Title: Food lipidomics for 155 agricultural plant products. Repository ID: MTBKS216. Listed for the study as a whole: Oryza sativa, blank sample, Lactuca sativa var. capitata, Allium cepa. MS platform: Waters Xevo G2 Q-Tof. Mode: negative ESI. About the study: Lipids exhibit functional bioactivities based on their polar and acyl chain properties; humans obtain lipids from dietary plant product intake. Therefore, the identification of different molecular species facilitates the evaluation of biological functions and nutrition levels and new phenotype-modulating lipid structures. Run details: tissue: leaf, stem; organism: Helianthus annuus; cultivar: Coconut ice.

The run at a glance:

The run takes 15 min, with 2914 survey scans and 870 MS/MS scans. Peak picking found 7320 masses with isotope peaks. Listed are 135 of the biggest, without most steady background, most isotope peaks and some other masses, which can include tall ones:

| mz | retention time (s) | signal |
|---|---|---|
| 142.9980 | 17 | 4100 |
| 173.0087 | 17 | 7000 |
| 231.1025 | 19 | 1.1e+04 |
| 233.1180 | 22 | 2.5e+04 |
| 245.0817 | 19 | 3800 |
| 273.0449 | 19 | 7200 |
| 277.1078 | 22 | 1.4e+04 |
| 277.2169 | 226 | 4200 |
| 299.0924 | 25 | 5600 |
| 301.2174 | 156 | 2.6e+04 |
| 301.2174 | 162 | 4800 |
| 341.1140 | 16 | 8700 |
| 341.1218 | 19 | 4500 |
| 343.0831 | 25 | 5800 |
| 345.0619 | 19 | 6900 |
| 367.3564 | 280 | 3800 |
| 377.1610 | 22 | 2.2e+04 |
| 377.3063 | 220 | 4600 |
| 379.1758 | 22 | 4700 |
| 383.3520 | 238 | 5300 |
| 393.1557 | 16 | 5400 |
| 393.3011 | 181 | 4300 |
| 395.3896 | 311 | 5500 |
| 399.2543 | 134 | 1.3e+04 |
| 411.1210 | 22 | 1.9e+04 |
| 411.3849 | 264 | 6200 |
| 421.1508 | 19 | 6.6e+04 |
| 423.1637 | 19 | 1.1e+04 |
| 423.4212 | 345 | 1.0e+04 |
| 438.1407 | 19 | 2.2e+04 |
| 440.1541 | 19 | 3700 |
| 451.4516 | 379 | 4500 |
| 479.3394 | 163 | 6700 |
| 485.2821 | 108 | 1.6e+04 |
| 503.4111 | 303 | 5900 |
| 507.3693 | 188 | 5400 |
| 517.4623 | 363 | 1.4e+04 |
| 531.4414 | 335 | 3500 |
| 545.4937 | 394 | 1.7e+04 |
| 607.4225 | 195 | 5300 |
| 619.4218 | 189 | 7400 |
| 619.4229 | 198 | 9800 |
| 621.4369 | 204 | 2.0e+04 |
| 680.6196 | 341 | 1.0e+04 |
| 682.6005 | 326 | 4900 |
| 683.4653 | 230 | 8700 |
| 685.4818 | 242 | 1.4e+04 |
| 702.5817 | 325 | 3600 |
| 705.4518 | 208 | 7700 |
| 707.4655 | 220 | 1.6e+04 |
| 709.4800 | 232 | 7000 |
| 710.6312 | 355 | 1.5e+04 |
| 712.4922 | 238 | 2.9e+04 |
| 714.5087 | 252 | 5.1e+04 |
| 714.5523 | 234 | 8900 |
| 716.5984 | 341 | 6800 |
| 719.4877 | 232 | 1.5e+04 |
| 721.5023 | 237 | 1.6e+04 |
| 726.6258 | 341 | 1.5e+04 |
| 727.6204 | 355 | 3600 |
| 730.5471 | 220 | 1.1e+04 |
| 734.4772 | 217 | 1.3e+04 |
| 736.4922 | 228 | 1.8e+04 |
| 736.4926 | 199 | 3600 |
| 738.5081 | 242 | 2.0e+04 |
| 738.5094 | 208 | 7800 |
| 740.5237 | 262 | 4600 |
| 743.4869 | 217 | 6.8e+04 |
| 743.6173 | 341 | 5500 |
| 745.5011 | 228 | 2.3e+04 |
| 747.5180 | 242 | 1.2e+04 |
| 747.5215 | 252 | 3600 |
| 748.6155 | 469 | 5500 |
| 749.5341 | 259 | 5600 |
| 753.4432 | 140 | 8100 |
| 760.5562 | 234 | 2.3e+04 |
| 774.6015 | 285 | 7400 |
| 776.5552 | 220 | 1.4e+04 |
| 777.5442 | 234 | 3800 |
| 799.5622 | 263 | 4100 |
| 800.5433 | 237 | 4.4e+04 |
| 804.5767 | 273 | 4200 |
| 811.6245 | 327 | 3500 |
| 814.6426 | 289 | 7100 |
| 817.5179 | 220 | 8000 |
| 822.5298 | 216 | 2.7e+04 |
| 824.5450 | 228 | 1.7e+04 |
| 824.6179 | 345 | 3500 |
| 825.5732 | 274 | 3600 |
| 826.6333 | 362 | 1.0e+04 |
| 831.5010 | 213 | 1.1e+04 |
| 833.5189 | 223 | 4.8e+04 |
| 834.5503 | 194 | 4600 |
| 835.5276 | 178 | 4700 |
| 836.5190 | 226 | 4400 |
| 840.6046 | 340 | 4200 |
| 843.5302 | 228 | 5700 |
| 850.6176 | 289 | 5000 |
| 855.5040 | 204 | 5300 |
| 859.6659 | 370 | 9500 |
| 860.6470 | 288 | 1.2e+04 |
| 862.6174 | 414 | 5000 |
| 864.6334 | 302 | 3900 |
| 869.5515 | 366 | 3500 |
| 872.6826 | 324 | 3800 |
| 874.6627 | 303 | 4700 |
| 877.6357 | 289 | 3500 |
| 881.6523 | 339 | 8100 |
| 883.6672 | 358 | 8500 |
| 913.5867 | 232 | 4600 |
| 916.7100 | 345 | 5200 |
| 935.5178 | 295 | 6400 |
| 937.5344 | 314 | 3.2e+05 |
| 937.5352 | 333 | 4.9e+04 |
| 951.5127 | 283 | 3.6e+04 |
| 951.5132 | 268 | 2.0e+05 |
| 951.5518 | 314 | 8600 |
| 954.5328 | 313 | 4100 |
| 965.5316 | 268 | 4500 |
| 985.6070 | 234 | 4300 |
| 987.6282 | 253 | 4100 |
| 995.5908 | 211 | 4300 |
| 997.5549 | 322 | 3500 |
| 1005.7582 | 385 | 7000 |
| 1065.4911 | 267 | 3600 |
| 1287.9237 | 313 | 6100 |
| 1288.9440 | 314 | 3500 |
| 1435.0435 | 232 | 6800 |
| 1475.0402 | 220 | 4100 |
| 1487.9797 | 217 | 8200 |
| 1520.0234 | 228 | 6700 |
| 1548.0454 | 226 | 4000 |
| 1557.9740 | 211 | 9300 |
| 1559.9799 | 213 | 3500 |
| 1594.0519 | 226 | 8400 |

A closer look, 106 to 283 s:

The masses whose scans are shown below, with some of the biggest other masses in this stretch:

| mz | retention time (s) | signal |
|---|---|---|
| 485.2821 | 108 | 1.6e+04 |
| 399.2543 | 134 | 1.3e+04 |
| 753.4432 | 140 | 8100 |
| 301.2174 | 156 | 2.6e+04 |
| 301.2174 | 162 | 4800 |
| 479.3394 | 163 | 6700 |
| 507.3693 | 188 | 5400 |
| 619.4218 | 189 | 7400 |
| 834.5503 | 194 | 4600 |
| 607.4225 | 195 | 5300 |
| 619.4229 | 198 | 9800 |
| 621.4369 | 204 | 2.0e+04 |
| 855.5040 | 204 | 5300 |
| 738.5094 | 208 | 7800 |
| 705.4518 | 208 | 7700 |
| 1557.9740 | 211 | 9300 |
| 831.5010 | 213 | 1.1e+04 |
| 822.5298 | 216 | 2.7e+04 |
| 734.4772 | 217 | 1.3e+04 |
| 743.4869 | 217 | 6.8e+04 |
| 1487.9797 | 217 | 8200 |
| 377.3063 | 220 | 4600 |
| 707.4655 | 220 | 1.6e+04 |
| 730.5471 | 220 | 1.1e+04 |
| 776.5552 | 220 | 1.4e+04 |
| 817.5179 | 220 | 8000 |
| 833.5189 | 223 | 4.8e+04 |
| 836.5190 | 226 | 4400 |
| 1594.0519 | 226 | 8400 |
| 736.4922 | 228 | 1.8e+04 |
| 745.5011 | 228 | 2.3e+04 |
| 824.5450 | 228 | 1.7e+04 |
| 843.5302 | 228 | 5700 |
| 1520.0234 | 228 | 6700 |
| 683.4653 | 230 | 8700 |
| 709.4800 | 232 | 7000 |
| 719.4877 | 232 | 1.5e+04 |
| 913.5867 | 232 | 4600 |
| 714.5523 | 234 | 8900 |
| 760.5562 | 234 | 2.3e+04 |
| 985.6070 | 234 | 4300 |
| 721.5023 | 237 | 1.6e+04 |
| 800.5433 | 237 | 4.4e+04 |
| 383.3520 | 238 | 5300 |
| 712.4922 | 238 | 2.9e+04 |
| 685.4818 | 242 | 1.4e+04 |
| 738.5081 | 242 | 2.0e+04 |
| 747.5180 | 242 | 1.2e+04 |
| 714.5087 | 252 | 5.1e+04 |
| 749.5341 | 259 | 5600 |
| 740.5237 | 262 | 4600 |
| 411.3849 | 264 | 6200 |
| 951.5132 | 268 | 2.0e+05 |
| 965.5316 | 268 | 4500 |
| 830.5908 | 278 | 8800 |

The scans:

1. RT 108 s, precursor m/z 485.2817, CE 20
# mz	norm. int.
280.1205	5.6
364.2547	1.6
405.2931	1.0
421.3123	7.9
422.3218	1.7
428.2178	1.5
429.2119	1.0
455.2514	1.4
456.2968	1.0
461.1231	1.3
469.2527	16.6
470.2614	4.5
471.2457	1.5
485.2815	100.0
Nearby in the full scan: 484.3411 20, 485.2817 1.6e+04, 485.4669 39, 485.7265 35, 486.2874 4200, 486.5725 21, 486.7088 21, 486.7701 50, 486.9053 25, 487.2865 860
Ion formula probably C29H42O4P-. This scan alone may not settle the call.

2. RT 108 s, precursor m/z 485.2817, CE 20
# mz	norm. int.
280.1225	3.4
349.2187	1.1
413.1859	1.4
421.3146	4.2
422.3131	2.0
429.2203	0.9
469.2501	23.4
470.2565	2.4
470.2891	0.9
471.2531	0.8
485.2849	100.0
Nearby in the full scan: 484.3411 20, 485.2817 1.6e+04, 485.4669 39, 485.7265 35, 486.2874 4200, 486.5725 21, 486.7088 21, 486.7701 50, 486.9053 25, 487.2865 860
Tentatively CC(C)(C)c1cc2c(c(C(C)(C)C)c1)OP(=O)(O)Oc1c(cc(C(C)(C)C)cc1C(C)(C)C)C2 (C29H43O4P, [M-H]-). This scan alone may not settle the call.
Fragment ions:
485.2849: C29H42O4P- (precursor)
470.2565: C28H39O4P-•
469.2501: C28H38O4P-
413.1859: C24H30O4P-
280.1225: C15H21O3P-•
Chance of each structure for C29H43O4P [M-H]-:
58% CC(C)(C)c1cc2c(c(C(C)(C)C)c1)OP(=O)(O)Oc1c(cc(C(C)(C)C)cc1C(C)(C)C)C2
42% not listed

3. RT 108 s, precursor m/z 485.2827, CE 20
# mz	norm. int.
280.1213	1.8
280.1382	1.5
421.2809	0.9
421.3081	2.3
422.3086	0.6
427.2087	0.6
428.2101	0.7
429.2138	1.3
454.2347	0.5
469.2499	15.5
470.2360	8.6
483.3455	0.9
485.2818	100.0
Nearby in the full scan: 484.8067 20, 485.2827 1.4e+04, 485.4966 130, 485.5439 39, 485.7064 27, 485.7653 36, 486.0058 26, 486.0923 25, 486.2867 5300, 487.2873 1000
Tentatively CC(C)(C)c1cc2c(c(C(C)(C)C)c1)OP(=O)(O)Oc1c(cc(C(C)(C)C)cc1C(C)(C)C)C2 (C29H43O4P, [M-H]-). This scan alone may not settle the call.
Fragment ions:
485.2818: C29H42O4P- (precursor)
469.2499: C28H38O4P-
280.1213: C15H21O3P-•
Chance of each structure for C29H43O4P [M-H]-:
58% CC(C)(C)c1cc2c(c(C(C)(C)C)c1)OP(=O)(O)Oc1c(cc(C(C)(C)C)cc1C(C)(C)C)C2
42% not listed

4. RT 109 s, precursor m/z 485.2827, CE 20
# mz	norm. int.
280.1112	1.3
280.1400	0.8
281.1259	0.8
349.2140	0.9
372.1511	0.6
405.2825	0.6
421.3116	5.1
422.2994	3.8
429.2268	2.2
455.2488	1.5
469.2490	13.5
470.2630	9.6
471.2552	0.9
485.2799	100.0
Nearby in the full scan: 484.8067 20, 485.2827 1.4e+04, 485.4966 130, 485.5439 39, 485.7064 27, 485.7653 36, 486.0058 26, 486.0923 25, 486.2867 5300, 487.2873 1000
Ion formula probably C29H42O4P-. This scan alone may not settle the call.

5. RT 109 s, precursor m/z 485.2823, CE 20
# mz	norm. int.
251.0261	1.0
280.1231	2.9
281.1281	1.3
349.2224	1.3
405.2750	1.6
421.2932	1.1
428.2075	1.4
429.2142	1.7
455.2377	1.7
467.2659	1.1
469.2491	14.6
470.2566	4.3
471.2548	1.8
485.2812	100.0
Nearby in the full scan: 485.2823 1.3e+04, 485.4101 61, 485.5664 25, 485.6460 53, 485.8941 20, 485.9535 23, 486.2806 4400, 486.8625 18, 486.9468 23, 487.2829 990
Tentatively CC(C)(C)c1cc2c(c(C(C)(C)C)c1)OP(=O)(O)Oc1c(cc(C(C)(C)C)cc1C(C)(C)C)C2 (C29H43O4P, [M-H]-). This scan alone may not settle the call.
Fragment ions:
485.2812: C29H42O4P- (precursor)
470.2566: C28H39O4P-•
469.2491: C28H38O4P-
280.1231: C15H21O3P-•
Chance of each structure for C29H43O4P [M-H]-:
58% CC(C)(C)c1cc2c(c(C(C)(C)C)c1)OP(=O)(O)Oc1c(cc(C(C)(C)C)cc1C(C)(C)C)C2
42% not listed

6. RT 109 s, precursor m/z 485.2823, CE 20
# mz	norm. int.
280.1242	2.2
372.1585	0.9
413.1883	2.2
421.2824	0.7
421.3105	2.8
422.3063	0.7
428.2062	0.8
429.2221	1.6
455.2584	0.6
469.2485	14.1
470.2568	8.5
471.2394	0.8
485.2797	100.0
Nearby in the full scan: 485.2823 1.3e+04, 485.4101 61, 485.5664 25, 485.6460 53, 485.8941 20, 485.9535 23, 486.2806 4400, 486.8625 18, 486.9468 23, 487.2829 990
Tentatively CC(C)(C)c1cc2c(c(C(C)(C)C)c1)OP(=O)(O)Oc1c(cc(C(C)(C)C)cc1C(C)(C)C)C2 (C29H43O4P, [M-H]-). This scan alone may not settle the call.
Fragment ions:
485.2797: C29H42O4P- (precursor)
470.2568: C28H39O4P-•
469.2485: C28H38O4P-
413.1883: C24H30O4P-
280.1242: C15H21O3P-•
Chance of each structure for C29H43O4P [M-H]-:
58% CC(C)(C)c1cc2c(c(C(C)(C)C)c1)OP(=O)(O)Oc1c(cc(C(C)(C)C)cc1C(C)(C)C)C2
42% not listed

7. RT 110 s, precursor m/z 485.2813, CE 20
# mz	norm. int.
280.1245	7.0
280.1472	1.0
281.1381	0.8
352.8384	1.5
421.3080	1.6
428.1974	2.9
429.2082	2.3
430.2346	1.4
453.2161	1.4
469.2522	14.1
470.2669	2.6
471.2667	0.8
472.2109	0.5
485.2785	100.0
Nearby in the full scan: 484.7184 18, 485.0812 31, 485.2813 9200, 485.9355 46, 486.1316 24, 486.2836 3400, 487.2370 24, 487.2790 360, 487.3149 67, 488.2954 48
Ion formula probably C29H42O4P-. This scan alone may not settle the call.

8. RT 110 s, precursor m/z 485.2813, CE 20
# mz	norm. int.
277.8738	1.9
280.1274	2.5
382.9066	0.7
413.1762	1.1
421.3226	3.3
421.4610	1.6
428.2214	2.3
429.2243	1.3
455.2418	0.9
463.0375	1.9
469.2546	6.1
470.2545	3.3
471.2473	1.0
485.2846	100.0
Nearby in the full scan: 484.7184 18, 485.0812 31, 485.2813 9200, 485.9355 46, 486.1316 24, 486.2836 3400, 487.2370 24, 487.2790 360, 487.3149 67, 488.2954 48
Ion formula probably C29H42O4P-. This scan alone may not settle the call.

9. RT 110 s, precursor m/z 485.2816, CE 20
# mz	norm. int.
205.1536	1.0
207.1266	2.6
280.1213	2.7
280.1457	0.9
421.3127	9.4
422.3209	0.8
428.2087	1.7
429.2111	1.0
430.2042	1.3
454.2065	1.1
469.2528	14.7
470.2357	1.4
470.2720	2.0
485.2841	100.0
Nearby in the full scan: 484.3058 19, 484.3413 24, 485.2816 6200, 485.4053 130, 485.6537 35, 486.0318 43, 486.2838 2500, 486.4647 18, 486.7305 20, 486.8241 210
Tentatively CC(C)(C)c1cc2c(c(C(C)(C)C)c1)OP(=O)(O)Oc1c(cc(C(C)(C)C)cc1C(C)(C)C)C2 (C29H43O4P, [M-H]-). This scan alone may not settle the call.
Fragment ions:
485.2841: C29H42O4P- (precursor)
469.2528: C28H38O4P-
280.1213: C15H21O3P-•
Chance of each structure for C29H43O4P [M-H]-:
58% CC(C)(C)c1cc2c(c(C(C)(C)C)c1)OP(=O)(O)Oc1c(cc(C(C)(C)C)cc1C(C)(C)C)C2
42% not listed

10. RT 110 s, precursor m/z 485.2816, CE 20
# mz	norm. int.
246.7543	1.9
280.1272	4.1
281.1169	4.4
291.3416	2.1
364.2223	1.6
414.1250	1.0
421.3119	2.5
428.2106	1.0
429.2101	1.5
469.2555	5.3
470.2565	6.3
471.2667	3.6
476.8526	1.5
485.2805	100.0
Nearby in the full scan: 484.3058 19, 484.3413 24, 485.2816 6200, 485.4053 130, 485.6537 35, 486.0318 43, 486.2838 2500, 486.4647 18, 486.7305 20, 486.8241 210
Ion formula probably C29H42O4P-. This scan alone may not settle the call.

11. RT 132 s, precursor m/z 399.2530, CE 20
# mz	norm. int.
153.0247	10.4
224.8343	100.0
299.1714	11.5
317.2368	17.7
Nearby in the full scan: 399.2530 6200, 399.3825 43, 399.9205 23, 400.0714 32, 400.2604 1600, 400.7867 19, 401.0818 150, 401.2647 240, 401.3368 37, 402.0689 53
Ion formula probably C25H35O4-. This scan alone may not settle the call.

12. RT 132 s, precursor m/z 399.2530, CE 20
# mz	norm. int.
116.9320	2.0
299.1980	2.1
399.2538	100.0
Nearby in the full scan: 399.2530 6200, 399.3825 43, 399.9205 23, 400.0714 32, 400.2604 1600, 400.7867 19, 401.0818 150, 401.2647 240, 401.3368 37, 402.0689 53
Ion formula probably C25H35O4-. This scan alone may not settle the call.

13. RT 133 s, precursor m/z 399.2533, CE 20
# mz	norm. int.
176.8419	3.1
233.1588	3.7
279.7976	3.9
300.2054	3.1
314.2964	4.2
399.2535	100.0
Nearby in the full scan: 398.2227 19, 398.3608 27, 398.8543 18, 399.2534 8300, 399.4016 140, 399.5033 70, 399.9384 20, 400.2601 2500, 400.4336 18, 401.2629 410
Ion formula probably C25H35O4-. This scan alone may not settle the call.

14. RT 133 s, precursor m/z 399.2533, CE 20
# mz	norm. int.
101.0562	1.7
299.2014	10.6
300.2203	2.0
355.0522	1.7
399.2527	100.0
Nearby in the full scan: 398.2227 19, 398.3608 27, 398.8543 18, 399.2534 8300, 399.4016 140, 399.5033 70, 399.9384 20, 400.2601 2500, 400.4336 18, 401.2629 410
Ion formula probably C25H35O4-. This scan alone may not settle the call.
Fragment ions:
399.2527: C25H35O4- (precursor)
299.2014: C20H27O2-
Chance of each structure for C25H36O4 [M-H]-:
8% C=C1CCC2OC2(C)C(OC(=O)C=C(C)C)C=CC(C)(CCC=C(C)C)CC1=O
4% C=C1CC23CCC(C(=C)C)C(C)(CCC(=O)O)C2CCC1C3OC(=O)C(C)=CC
88% not listed

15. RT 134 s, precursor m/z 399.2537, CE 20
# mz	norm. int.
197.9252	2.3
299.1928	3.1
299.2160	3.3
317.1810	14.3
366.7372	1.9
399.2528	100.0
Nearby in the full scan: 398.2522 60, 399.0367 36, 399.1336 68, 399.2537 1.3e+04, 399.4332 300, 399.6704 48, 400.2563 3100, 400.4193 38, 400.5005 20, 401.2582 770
Ion formula probably C25H35O4-. This scan alone may not settle the call.

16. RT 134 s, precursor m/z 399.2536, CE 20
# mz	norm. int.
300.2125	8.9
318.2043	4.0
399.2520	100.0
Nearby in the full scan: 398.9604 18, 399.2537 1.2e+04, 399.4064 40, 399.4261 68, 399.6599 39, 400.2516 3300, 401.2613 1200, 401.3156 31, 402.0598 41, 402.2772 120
Ion formula probably C25H35O4-. This scan alone may not settle the call.

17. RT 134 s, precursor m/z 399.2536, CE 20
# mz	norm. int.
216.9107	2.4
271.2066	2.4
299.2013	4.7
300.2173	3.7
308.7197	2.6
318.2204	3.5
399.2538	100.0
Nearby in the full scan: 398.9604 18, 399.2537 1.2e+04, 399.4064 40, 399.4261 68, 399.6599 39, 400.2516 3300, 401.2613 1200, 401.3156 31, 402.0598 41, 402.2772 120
Ion formula probably C25H35O4-.
Fragment ions:
399.2538: C25H35O4- (precursor)
318.2204: C20H30O3-•
299.2013: C20H27O2-
271.2066: C19H27O-
Chance of each structure for C25H36O4 [M-H]-:
7% CCC(COC(=O)C=C(C)C=CC=C(C)C=CC1=C(C)CCCC1(C)C)C(=O)O
4% CC(C=CC1=C(C)CCCC1(C)C)=CC=CC(C)=CC(=O)OCC(C)(C)C(=O)O
89% not listed

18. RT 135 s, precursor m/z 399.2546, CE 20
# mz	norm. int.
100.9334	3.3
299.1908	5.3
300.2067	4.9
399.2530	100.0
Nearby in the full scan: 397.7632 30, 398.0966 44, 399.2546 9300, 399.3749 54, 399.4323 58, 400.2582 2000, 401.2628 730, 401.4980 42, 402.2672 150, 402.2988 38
Ion formula probably C25H35O4-. This scan alone may not settle the call.

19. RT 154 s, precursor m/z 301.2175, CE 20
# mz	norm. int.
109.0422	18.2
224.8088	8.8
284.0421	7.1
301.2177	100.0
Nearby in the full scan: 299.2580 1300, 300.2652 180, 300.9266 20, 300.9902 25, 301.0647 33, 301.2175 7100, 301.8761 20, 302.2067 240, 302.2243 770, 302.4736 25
Ion formula probably C20H29O2-.

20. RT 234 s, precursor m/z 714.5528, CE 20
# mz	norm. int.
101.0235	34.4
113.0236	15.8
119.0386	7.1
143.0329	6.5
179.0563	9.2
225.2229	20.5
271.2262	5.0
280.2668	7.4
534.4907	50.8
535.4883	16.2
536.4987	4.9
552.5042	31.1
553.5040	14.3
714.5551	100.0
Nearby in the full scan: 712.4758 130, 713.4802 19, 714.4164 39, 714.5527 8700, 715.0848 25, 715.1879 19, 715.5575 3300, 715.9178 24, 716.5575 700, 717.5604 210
C40H76NO9-; most likely C40H77NO9 as [M-H]-. No structure assigned. Class: Sphingolipids.
Fragment ions:
714.5551: C40H76NO9- (precursor)
535.4883: C38H63O-
534.4907: C34H64NO3-
271.2262: C16H31O3-
225.2229: C15H29O-
179.0563: C6H11O6-
113.0236: C5H5O3-
101.0235: C4H5O3-

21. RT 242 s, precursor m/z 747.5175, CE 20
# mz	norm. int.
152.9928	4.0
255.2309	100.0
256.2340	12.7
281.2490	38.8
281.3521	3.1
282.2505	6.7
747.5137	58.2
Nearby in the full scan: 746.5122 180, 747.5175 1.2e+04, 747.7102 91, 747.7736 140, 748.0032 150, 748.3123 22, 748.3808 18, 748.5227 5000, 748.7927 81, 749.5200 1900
The ion is C40H76O10P-. This scan alone may not settle the call.

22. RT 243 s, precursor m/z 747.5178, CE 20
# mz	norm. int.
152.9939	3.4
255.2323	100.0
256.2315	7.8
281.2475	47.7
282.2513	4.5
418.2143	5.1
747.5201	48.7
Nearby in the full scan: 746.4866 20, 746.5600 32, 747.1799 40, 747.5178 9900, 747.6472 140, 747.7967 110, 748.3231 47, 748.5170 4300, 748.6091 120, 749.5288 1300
Ion formula probably C40H76O10P-.
Fragment ions:
747.5201: C40H76O10P- (precursor)
281.2475: C18H33O2-
255.2323: C16H31O2-

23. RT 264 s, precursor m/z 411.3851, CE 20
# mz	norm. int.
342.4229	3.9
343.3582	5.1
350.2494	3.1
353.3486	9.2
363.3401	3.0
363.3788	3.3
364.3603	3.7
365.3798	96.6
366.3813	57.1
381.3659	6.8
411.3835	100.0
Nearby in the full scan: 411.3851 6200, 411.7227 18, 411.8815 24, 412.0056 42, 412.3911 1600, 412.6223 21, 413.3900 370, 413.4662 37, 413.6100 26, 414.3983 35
The ion is C26H51O3-. Class: Fatty Acyls. This scan alone may not settle the call.
Fragment ions:
411.3835: C26H51O3- (precursor)
365.3798: C25H49O-
343.3582: C22H47O2-

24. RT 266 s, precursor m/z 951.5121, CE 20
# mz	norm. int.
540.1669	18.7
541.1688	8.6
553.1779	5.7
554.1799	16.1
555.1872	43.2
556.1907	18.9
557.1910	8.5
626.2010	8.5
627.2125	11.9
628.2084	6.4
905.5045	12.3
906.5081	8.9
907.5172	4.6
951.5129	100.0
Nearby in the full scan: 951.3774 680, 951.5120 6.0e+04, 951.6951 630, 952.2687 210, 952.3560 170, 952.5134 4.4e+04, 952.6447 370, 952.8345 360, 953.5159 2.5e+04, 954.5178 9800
Losses from the precursor: CO2 to 907.5172, CH2O2 to 905.5045.

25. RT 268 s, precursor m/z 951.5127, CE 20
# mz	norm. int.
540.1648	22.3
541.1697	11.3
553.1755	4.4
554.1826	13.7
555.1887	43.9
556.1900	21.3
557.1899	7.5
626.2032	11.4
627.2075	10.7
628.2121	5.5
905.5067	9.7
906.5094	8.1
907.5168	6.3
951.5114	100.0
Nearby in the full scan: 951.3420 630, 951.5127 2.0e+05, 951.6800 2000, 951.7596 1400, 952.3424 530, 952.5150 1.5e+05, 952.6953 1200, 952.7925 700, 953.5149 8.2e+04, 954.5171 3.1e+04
Losses from the precursor: CO2 to 907.5168, CH2O2 to 905.5067.

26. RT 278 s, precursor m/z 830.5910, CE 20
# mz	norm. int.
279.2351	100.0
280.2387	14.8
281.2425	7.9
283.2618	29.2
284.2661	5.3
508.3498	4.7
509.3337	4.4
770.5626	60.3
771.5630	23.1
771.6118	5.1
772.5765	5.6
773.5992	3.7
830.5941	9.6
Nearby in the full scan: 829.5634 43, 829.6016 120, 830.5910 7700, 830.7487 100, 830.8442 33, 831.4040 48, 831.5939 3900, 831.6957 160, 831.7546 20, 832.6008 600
The ion is C45H85NO10P-. This scan alone may not settle the call.

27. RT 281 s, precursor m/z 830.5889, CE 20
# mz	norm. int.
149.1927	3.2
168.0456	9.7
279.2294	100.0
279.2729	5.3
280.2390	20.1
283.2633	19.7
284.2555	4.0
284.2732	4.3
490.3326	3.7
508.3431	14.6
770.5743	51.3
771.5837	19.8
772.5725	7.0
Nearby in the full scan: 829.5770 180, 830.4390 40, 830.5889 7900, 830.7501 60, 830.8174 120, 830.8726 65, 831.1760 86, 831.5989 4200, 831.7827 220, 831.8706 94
The ion is C45H85NO10P-.

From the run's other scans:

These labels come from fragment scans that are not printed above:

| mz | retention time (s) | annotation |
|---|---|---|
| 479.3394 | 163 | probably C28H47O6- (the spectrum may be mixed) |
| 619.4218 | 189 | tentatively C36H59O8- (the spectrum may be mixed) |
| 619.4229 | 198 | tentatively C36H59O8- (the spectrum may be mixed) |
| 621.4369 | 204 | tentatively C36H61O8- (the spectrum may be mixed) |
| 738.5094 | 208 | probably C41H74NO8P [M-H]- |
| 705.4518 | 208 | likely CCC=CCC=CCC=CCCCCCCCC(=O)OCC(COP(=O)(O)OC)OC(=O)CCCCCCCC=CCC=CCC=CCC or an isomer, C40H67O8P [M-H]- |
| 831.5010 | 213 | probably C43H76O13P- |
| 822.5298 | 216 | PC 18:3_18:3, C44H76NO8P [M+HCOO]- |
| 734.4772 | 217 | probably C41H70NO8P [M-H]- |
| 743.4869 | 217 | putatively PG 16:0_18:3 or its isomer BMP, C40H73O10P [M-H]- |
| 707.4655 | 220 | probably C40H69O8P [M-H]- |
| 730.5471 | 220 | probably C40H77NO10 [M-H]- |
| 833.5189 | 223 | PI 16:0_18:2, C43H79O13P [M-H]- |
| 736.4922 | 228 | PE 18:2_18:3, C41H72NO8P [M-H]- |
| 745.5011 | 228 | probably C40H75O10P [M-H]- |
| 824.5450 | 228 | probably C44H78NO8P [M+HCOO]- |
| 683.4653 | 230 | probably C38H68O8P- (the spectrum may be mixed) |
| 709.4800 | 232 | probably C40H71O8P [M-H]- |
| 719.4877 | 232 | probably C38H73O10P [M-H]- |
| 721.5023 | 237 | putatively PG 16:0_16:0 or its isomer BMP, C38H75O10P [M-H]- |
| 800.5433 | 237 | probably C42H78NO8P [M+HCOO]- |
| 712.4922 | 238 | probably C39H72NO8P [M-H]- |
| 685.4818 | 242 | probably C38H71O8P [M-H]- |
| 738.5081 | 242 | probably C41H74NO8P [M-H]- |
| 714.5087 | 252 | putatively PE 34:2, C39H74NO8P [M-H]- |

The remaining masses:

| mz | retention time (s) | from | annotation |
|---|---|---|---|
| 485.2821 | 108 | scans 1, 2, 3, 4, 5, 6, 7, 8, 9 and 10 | tentatively CC(C)(C)c1cc2c(c(C(C)(C)C)c1)OP(=O)(O)Oc1c(cc(C(C)(C)C)cc1C(C)(C)C)C2, C29H43O4P [M-H]-, usually a lab contaminant |
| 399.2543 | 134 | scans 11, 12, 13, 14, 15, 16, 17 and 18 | tentatively C25H35O4- |
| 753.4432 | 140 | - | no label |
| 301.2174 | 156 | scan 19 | tentatively C20H29O2- |
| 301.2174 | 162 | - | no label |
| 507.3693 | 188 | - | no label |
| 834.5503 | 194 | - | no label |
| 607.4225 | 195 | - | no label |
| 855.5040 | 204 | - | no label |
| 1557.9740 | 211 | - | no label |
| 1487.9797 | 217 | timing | probably [2M-H]- of the molecule that gives 743.4869 (putatively PG 16:0_18:3 or its isomer BMP) |
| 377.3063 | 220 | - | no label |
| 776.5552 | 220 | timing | probably [M+HCOO]- of the molecule that gives 730.5471 (C40H77NO10) |
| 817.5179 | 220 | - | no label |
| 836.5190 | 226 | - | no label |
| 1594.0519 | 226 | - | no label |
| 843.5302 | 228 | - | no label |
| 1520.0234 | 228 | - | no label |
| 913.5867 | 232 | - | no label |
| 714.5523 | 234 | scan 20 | probably C40H77NO9 [M-H]- |
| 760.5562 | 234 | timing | probably [M+HCOO]- of the molecule that gives 714.5523 (C40H77NO9) |
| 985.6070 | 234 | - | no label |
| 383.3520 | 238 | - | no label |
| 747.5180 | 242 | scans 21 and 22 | probably C40H76O10P- |
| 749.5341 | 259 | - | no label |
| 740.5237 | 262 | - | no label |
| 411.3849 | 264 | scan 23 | probably C26H51O3- |
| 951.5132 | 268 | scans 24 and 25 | no label |
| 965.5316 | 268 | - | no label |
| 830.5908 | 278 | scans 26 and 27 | probably C45H85NO10P- |

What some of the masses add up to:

- At 217 s, 2 masses probably come from one molecule, putatively PG 16:0_18:3 or its isomer BMP (C40H73O10P): 743.4869 [M-H]- and 1487.9797 [2M-H]-.
- At 220 s, 2 masses probably come from one molecule, C40H77NO10: 730.5471 [M-H]- and 776.5552 [M+HCOO]-.
- At 234 s, 2 masses probably come from one molecule, C40H77NO9: 714.5523 [M-H]- and 760.5562 [M+HCOO]-.